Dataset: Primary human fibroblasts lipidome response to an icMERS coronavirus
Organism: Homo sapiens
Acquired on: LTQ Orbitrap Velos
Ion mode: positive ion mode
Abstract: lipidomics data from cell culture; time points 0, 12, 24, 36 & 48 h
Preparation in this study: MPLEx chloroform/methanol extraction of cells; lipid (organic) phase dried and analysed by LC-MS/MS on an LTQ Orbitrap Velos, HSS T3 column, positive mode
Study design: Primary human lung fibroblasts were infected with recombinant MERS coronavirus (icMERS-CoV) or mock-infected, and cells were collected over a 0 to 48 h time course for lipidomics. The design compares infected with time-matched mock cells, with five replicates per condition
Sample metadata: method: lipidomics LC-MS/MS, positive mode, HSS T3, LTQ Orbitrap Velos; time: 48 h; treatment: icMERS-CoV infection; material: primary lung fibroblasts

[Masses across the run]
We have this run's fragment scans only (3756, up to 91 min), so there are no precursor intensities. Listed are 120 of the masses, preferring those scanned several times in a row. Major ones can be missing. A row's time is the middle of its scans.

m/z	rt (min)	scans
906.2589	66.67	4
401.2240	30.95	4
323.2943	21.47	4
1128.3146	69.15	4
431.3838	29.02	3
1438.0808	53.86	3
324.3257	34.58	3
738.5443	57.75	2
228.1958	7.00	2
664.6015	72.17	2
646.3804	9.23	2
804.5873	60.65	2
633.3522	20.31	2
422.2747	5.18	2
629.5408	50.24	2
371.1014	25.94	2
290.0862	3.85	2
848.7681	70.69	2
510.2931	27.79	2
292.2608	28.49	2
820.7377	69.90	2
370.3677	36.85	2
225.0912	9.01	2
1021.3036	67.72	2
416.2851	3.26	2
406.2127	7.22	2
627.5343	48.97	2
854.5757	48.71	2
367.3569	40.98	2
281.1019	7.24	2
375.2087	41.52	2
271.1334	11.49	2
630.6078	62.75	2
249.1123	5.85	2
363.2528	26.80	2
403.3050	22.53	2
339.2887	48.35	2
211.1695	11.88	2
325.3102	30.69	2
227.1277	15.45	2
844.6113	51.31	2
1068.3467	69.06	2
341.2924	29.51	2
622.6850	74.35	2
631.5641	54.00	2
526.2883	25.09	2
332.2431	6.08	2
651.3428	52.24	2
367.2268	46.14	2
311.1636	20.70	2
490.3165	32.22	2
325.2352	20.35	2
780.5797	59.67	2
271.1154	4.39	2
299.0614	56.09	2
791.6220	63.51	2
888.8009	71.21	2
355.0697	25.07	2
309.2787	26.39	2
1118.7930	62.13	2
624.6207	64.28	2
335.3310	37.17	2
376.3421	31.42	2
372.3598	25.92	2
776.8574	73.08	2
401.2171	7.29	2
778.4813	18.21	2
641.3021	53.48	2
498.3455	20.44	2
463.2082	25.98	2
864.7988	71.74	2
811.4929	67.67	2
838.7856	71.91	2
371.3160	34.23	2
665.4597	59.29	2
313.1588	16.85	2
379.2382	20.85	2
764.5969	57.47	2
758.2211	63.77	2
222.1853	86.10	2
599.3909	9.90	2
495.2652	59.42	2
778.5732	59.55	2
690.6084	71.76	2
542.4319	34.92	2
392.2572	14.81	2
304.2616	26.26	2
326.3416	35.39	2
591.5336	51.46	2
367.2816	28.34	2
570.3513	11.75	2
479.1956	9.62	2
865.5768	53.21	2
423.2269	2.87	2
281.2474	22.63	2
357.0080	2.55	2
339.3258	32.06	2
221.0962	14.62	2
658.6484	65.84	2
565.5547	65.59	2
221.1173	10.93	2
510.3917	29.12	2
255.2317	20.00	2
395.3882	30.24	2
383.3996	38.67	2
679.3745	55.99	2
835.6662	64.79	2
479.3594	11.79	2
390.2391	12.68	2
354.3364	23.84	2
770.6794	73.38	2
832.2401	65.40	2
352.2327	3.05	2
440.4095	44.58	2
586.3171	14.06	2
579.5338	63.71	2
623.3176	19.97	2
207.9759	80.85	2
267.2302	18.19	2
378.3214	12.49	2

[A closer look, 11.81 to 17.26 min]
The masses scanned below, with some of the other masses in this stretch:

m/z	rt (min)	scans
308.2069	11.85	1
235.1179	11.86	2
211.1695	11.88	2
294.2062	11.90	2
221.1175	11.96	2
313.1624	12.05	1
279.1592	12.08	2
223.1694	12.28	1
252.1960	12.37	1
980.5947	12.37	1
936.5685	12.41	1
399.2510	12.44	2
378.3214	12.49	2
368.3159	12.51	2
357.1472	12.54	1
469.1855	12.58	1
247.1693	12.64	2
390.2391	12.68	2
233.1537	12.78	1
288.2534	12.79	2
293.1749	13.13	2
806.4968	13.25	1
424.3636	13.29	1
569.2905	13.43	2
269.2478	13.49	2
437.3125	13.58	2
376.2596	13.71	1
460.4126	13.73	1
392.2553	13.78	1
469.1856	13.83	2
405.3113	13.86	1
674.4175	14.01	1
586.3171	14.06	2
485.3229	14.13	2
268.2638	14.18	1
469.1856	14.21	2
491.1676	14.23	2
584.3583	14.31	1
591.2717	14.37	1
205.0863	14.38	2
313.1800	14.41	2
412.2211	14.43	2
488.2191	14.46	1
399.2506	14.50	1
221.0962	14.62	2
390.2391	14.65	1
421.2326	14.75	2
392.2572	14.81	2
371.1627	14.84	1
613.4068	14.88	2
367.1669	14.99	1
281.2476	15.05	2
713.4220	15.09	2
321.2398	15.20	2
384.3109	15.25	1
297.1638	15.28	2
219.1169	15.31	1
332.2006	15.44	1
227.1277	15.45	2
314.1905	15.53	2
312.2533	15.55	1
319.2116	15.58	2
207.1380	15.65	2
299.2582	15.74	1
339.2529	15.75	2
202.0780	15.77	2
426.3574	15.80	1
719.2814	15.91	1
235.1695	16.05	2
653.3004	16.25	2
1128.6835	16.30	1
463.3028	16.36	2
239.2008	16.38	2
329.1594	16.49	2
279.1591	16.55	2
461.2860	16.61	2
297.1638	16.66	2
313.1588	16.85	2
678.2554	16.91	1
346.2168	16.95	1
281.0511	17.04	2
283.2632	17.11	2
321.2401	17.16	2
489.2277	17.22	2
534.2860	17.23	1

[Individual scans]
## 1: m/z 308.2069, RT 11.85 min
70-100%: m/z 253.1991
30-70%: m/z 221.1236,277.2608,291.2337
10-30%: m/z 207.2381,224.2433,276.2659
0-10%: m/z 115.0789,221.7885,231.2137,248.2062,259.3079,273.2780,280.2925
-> Ion formula probably C14H30NO6+. This ion alone may not settle the call.

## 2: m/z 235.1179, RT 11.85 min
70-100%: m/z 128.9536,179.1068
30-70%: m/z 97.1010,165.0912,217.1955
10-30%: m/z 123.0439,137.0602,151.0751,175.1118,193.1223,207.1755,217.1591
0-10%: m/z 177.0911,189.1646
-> Low-mass fragments fit 97.1010 C7H13+.

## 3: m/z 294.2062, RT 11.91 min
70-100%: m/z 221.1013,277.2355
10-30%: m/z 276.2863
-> Ion formula C17H28NO3+; adduct and structure open. Much of the strong signal is not assigned to this ion.

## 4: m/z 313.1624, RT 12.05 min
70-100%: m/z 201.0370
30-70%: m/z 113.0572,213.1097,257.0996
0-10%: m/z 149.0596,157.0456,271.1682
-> C14H26NaO6+; most likely C14H26O6 as [M+Na]+. No structure assigned.
Peak assignments: 257.0996: C10H18NaO6+ (loss of C4H8); 213.1097: C9H18NaO4+; 201.0370: C6H10NaO6+; 149.0596: C9H9O2+; 113.0572: C4H10NaO2+
Ranked candidates for C14H26O6 [M+Na]+: CC(C)(C)OC(=O)OCCCCOC(=O)OC(C)(C)C (in silico) 0.14; not listed 0.86

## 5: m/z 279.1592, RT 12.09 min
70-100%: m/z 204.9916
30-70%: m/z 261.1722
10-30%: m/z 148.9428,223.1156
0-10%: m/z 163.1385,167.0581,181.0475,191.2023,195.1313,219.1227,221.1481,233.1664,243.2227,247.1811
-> Ion formula C16H23O4+; adduct and structure open. This scan alone may not settle the call. Much of the strong signal is not assigned to this ion.

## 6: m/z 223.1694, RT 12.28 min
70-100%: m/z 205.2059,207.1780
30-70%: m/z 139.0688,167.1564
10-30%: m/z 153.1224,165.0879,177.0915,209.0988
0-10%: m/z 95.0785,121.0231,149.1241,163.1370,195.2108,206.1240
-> Ion formula probably C14H23O2+. This scan alone may not settle the call. Much of the strong signal is not assigned to this ion.

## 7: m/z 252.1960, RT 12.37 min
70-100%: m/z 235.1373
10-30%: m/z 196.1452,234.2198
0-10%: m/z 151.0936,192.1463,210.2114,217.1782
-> Ion formula probably C15H26NO2+. This scan alone may not settle the call. Much of the strong signal is not assigned to this ion.

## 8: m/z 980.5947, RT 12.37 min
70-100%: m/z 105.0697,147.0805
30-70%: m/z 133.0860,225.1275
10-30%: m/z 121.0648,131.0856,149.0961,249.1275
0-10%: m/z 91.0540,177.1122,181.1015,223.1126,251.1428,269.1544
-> Low-mass fragments fit 149.0961 C10H13O+, 133.0860 C6H13O3+, 131.0856 C10H11+, 121.0648 C8H9O+, 105.0697 C8H9+. Often a marker: 133.0860 (polyethylene glycol unit); isomers are possible.

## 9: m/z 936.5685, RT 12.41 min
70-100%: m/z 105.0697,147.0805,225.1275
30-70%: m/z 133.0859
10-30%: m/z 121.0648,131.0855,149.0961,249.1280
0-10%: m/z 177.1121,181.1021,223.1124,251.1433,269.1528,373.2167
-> Low-mass fragments fit 149.0961 C10H13O+, 133.0859 C6H13O3+, 131.0855 C10H11+, 121.0648 C8H9O+, 105.0697 C8H9+. Often a marker: 133.0859 (polyethylene glycol unit); isomers are possible.

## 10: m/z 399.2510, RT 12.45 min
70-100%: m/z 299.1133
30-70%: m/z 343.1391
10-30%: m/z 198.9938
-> Ion formula probably C18H40O7P+. Much of the strong signal is not assigned to this ion.

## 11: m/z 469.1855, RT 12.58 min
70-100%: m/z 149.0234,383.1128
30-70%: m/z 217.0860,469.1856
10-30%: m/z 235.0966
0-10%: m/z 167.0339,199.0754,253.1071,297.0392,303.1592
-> Ion formula probably C26H29O8+.
Peak assignments: 469.1856: C26H29O8+ precursor; 383.1128: C21H19O7+ (loss of C5H10O); 303.1592: C18H23O4+; 297.0392: C16H9O6+; 235.0966: C13H15O4+; 217.0860: C13H13O3+; 199.0754: C13H11O2+; 149.0234: C8H5O3+

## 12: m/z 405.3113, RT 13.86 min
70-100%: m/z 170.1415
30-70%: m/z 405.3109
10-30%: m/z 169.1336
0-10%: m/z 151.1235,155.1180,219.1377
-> Best formula C24H40N2O3 as [M+H]+; not identified further.
Peak assignments: 405.3109: C24H41N2O3+ precursor; 169.1336: C9H17N2O+; 155.1180: C8H15N2O+

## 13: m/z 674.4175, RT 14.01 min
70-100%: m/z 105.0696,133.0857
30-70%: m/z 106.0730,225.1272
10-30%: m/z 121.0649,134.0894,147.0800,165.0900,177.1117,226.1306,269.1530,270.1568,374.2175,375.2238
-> Low-mass fragments fit 133.0857 C6H13O3+, 121.0649 C8H9O+, 105.0696 C8H9+. Often a marker: 133.0857 (polyethylene glycol unit); isomers are possible.

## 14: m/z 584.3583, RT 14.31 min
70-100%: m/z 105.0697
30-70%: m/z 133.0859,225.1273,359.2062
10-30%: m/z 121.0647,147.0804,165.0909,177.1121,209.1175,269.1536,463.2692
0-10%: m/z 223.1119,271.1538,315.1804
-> Tentative formulas, best first: C34H50NO7+ 0.76. If C34H50NO7+: peaks explained: 463.2692 C26H39O7+, 359.2062 C18H31O7+, 315.1804 C16H27O6+, 271.1538 C14H23O5+, 269.1536 C18H21O2+, 225.1273 C16H17O+, 223.1119 C16H15O+, 209.1175 C12H17O3+, 165.0909 C10H13O2+, 147.0804 C10H11O+, 121.0647 C8H9O+, 105.0697 C8H9+.

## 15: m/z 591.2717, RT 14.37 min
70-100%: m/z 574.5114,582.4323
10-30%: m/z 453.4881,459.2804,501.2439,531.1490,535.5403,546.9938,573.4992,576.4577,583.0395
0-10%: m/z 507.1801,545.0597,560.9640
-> Ion formula probably C36H40NaO6+. This ion alone may not settle the call.

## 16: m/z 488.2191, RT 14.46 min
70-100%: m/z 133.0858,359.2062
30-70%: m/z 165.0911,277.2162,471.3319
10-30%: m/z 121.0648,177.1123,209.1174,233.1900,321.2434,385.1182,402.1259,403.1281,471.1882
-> Low-mass fragments fit 133.0858 C6H13O3+, 121.0648 C8H9O+. Often a marker: 133.0858 (polyethylene glycol unit); isomers are possible.

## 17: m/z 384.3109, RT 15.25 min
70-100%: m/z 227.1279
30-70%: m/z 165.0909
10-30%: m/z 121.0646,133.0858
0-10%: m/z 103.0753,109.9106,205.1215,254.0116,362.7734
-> Ion formula C22H42NO4+; adduct and structure open. Class: Benzene and substituted derivatives.
Peak assignments: 227.1279: C12H19O4+; 205.1215: C13H17O2+; 165.0909: C10H13O2+; 121.0646: C8H9O+; 103.0753: C5H11O2+

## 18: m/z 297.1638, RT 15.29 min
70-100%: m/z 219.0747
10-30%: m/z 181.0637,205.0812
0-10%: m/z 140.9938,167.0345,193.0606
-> Ion formula C23H21+; adduct and structure open. This scan alone may not settle the call. Much of the strong signal is not assigned to this ion.

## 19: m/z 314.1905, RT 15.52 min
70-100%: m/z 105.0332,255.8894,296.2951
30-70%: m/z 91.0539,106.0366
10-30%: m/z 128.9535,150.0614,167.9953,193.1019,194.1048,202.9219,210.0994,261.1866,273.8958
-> Ion formula probably C23H24N+. This ion alone may not settle the call.

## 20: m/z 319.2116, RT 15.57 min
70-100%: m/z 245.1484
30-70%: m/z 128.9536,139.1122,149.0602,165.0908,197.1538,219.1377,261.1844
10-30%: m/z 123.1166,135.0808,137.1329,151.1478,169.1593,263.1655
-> Low-mass fragments fit 169.1593 C11H21O+, 151.1478 C11H19+, 139.1122 C9H15O+, 137.1329 C10H17+, 123.1166 C9H15+.

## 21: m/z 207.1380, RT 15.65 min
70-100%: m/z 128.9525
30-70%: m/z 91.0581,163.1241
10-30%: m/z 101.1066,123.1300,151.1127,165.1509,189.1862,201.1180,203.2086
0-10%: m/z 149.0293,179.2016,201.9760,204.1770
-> Ion formula C13H19O2+; adduct and structure open. This scan alone may not settle the call. Much of the strong signal is not assigned to this ion.

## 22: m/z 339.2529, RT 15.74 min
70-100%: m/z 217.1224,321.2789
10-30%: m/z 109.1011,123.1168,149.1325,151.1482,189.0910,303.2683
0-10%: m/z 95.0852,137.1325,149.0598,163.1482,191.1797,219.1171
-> Ion formula probably C20H35O4+. Much of the strong signal is not assigned to this ion.

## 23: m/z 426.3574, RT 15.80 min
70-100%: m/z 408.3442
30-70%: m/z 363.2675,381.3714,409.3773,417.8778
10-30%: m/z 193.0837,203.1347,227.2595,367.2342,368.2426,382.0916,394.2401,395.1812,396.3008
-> Ion formula probably C25H48NO4+. Much of the strong signal is not assigned to this ion.

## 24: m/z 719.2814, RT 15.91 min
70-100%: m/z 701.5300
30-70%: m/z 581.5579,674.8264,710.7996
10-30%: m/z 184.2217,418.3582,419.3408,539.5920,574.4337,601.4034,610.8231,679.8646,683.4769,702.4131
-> Ion formula probably C38H43N2O12+. This ion alone may not settle the call. Much of the strong signal is not assigned to this ion.

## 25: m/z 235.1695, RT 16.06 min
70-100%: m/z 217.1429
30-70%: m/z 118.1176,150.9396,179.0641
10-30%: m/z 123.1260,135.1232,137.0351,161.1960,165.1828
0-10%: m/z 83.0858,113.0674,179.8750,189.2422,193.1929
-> Ion formula C15H23O2+; adduct and structure open. This scan alone may not settle the call. Much of the strong signal is not assigned to this ion.

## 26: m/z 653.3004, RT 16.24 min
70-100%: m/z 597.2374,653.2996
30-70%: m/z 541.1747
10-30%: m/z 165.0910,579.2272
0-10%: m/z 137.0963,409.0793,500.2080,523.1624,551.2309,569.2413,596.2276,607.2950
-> Tentative formulas, best first: C34H45N4O7S+ 0.10. Mass differences fit C4H8 to 597.2374.

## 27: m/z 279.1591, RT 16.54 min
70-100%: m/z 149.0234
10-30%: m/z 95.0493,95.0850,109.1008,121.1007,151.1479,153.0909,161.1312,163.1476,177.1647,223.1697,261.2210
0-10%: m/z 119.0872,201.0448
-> C16H23O4+; most likely C16H22O4 as [M+H]+. No structure assigned. Class: Benzene and substituted derivatives.
Peak assignments: 223.1697: C14H23O2+ (loss of C2O2); 163.1476: C12H19+; 153.0909: C9H13O2+; 151.1479: C11H19+; 149.0234: C8H5O3+; 121.1007: C9H13+; 109.1008: C8H13+; 95.0850: C7H11+; 95.0493: C6H7O+
Ranked candidates for C16H22O4 [M+H]+: Dibutyl phthalate, CCCCOC(=O)c1ccccc1C(=O)OCCCC 0.13; not listed 0.87

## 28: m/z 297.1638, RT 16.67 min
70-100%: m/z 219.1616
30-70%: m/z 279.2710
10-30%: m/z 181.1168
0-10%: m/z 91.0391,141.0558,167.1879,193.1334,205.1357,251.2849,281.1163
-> Ion formula C23H21+; adduct and structure open. This scan alone may not settle the call. Much of the strong signal is not assigned to this ion.

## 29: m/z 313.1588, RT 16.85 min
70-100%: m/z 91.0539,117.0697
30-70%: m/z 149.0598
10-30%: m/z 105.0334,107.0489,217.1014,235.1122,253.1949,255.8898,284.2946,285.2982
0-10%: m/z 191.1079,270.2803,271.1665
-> Mass differences fit C6H6 to 235.1122. Low-mass fragments fit 117.0697 C9H9+, 107.0489 C7H7O+, 91.0539 C7H7+. Often a marker: 91.0539 (benzyl or tropylium); isomers are possible.

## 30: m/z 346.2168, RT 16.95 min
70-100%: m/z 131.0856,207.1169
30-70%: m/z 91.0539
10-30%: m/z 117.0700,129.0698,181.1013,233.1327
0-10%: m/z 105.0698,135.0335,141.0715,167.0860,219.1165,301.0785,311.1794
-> Ion formula probably C24H28NO+.
Peak assignments: 311.1794: C24H23+ (loss of H2O + NH3); 233.1327: C18H17+; 219.1165: C17H15+; 207.1169: C16H15+; 181.1013: C14H13+; 167.0860: C13H11+; 131.0856: C10H11+; 129.0698: C10H9+; 117.0700: C9H9+; 105.0698: C8H9+; 91.0539: C7H7+

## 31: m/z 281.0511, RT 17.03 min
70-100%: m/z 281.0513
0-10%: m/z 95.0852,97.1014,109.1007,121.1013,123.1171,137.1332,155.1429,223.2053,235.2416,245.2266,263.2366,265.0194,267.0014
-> Not annotated.

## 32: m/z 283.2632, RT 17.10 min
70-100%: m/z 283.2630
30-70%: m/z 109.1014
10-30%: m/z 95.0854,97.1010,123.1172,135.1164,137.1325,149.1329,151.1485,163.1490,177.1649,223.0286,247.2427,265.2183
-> C18H35O2+; most likely C18H34O2 as [M+H]+. No structure assigned.
Peak assignments: 283.2630: C18H35O2+ precursor; 247.2427: C18H31+ (loss of 2 H2O); 151.1485: C11H19+; 149.1329: C11H17+; 137.1325: C10H17+; 135.1164: C10H15+; 123.1172: C9H15+; 109.1014: C8H13+; 97.1010: C7H13+; 95.0854: C7H11+

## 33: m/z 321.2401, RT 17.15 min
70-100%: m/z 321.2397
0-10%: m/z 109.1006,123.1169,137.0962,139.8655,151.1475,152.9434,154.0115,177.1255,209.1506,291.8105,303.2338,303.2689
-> Ion formula probably C18H34NaO3+.
Peak assignments: 321.2397: C18H34NaO3+ precursor; 209.1506: C11H22NaO2+; 177.1255: C10H18NaO+; 151.1475: C11H19+; 137.0962: C9H13O+; 123.1169: C9H15+; 109.1006: C8H13+
Ranked candidates for C18H34O3 [M+Na]+: FA 18:1+1O, CCCCCCCCC1OC1CCCCCCCC(=O)O 0.39; 12-Oxooctadecanoic acid, CCCCCCC(=O)CCCCCCCCCCC(=O)O 0.05; 10-Oxooctadecanoic acid, CCCCCCCCC(=O)CCCCCCCCC(=O)O 0.03; not listed 0.53

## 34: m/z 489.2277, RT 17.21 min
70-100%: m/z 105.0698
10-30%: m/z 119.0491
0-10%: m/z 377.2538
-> Low-mass fragments fit 105.0698 C8H9+.

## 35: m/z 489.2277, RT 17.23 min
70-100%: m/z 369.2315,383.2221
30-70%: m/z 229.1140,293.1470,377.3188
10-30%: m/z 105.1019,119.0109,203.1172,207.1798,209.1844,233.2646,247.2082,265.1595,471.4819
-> Low-mass fragments fit 105.1019 C4H13N2O+.

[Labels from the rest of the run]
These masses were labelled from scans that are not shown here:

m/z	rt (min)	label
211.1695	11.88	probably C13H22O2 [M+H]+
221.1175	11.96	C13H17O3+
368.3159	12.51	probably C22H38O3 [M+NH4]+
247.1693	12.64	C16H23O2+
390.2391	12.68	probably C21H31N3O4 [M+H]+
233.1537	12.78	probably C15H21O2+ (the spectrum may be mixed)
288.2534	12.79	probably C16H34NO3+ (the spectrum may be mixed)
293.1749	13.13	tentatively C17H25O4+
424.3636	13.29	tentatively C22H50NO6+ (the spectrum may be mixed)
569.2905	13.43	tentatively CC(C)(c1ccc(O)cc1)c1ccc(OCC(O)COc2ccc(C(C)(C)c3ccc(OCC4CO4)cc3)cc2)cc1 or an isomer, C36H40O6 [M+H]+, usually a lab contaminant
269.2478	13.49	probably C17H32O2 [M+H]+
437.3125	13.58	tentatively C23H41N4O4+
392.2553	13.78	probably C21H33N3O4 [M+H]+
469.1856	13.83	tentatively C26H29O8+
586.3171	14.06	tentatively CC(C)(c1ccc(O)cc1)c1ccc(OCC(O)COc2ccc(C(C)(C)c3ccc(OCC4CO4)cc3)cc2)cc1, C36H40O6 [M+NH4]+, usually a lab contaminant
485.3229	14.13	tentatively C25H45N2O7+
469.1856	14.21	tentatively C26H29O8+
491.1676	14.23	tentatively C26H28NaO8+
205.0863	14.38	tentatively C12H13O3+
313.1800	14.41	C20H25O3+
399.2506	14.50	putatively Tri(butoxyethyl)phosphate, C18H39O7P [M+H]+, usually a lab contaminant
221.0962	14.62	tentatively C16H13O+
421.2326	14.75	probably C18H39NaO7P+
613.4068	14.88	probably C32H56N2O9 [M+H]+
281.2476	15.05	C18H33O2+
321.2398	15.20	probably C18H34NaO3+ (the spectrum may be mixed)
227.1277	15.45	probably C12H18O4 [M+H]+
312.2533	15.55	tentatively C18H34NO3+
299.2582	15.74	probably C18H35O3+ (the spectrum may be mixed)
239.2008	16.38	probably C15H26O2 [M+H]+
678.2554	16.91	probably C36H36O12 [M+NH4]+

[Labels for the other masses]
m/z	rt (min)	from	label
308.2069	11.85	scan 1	tentatively C14H30NO6+
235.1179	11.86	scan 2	not assigned
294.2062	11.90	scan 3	probably C17H28NO3+ (the spectrum may be mixed)
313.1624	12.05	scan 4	probably C14H26O6 [M+Na]+
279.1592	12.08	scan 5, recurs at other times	probably C16H23O4+ (the spectrum may be mixed) (perhaps background, or a peak's tail)
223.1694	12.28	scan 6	tentatively C14H23O2+ (the spectrum may be mixed)
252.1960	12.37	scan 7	tentatively C15H26NO2+ (the spectrum may be mixed)
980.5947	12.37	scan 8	not assigned
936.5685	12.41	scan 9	not assigned
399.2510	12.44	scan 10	tentatively C18H40O7P+ (the spectrum may be mixed)
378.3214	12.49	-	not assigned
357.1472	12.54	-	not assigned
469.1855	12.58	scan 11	tentatively C26H29O8+
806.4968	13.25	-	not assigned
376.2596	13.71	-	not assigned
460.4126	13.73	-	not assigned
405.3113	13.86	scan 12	probably C24H40N2O3 [M+H]+
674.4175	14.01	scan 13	not assigned
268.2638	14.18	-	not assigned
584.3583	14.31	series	probably a PEG-type polymer or detergent, one of a series with steps of C2H4O
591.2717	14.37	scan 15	tentatively C36H40NaO6+
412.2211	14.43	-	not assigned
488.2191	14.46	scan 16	not assigned
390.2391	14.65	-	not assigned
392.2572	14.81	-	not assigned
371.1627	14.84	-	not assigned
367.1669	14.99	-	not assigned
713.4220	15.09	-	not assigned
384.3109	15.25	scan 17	C22H42NO4+
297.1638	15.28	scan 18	probably C23H21+ (the spectrum may be mixed)
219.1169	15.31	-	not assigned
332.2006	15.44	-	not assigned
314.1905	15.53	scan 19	tentatively C23H24N+
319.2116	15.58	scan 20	not assigned
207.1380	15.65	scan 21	probably C13H19O2+ (the spectrum may be mixed)
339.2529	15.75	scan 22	tentatively C20H35O4+ (the spectrum may be mixed)
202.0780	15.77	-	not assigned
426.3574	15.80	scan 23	tentatively C25H48NO4+ (the spectrum may be mixed)
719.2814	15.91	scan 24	tentatively C38H43N2O12+ (the spectrum may be mixed)
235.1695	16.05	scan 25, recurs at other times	probably C15H23O2+ (the spectrum may be mixed) (perhaps background, or a peak's tail)
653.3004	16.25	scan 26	not assigned
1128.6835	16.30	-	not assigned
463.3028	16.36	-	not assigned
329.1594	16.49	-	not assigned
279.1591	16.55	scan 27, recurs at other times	probably C16H22O4 [M+H]+ (perhaps background, or a peak's tail)
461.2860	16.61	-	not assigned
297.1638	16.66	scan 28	probably C23H21+ (the spectrum may be mixed)
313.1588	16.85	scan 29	not assigned
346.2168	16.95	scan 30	tentatively C24H28NO+
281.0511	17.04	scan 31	not assigned
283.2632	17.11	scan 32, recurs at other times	probably C18H34O2 [M+H]+ (perhaps background, or a peak's tail)
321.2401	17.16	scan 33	tentatively C18H34NaO3+
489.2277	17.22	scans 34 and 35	not assigned
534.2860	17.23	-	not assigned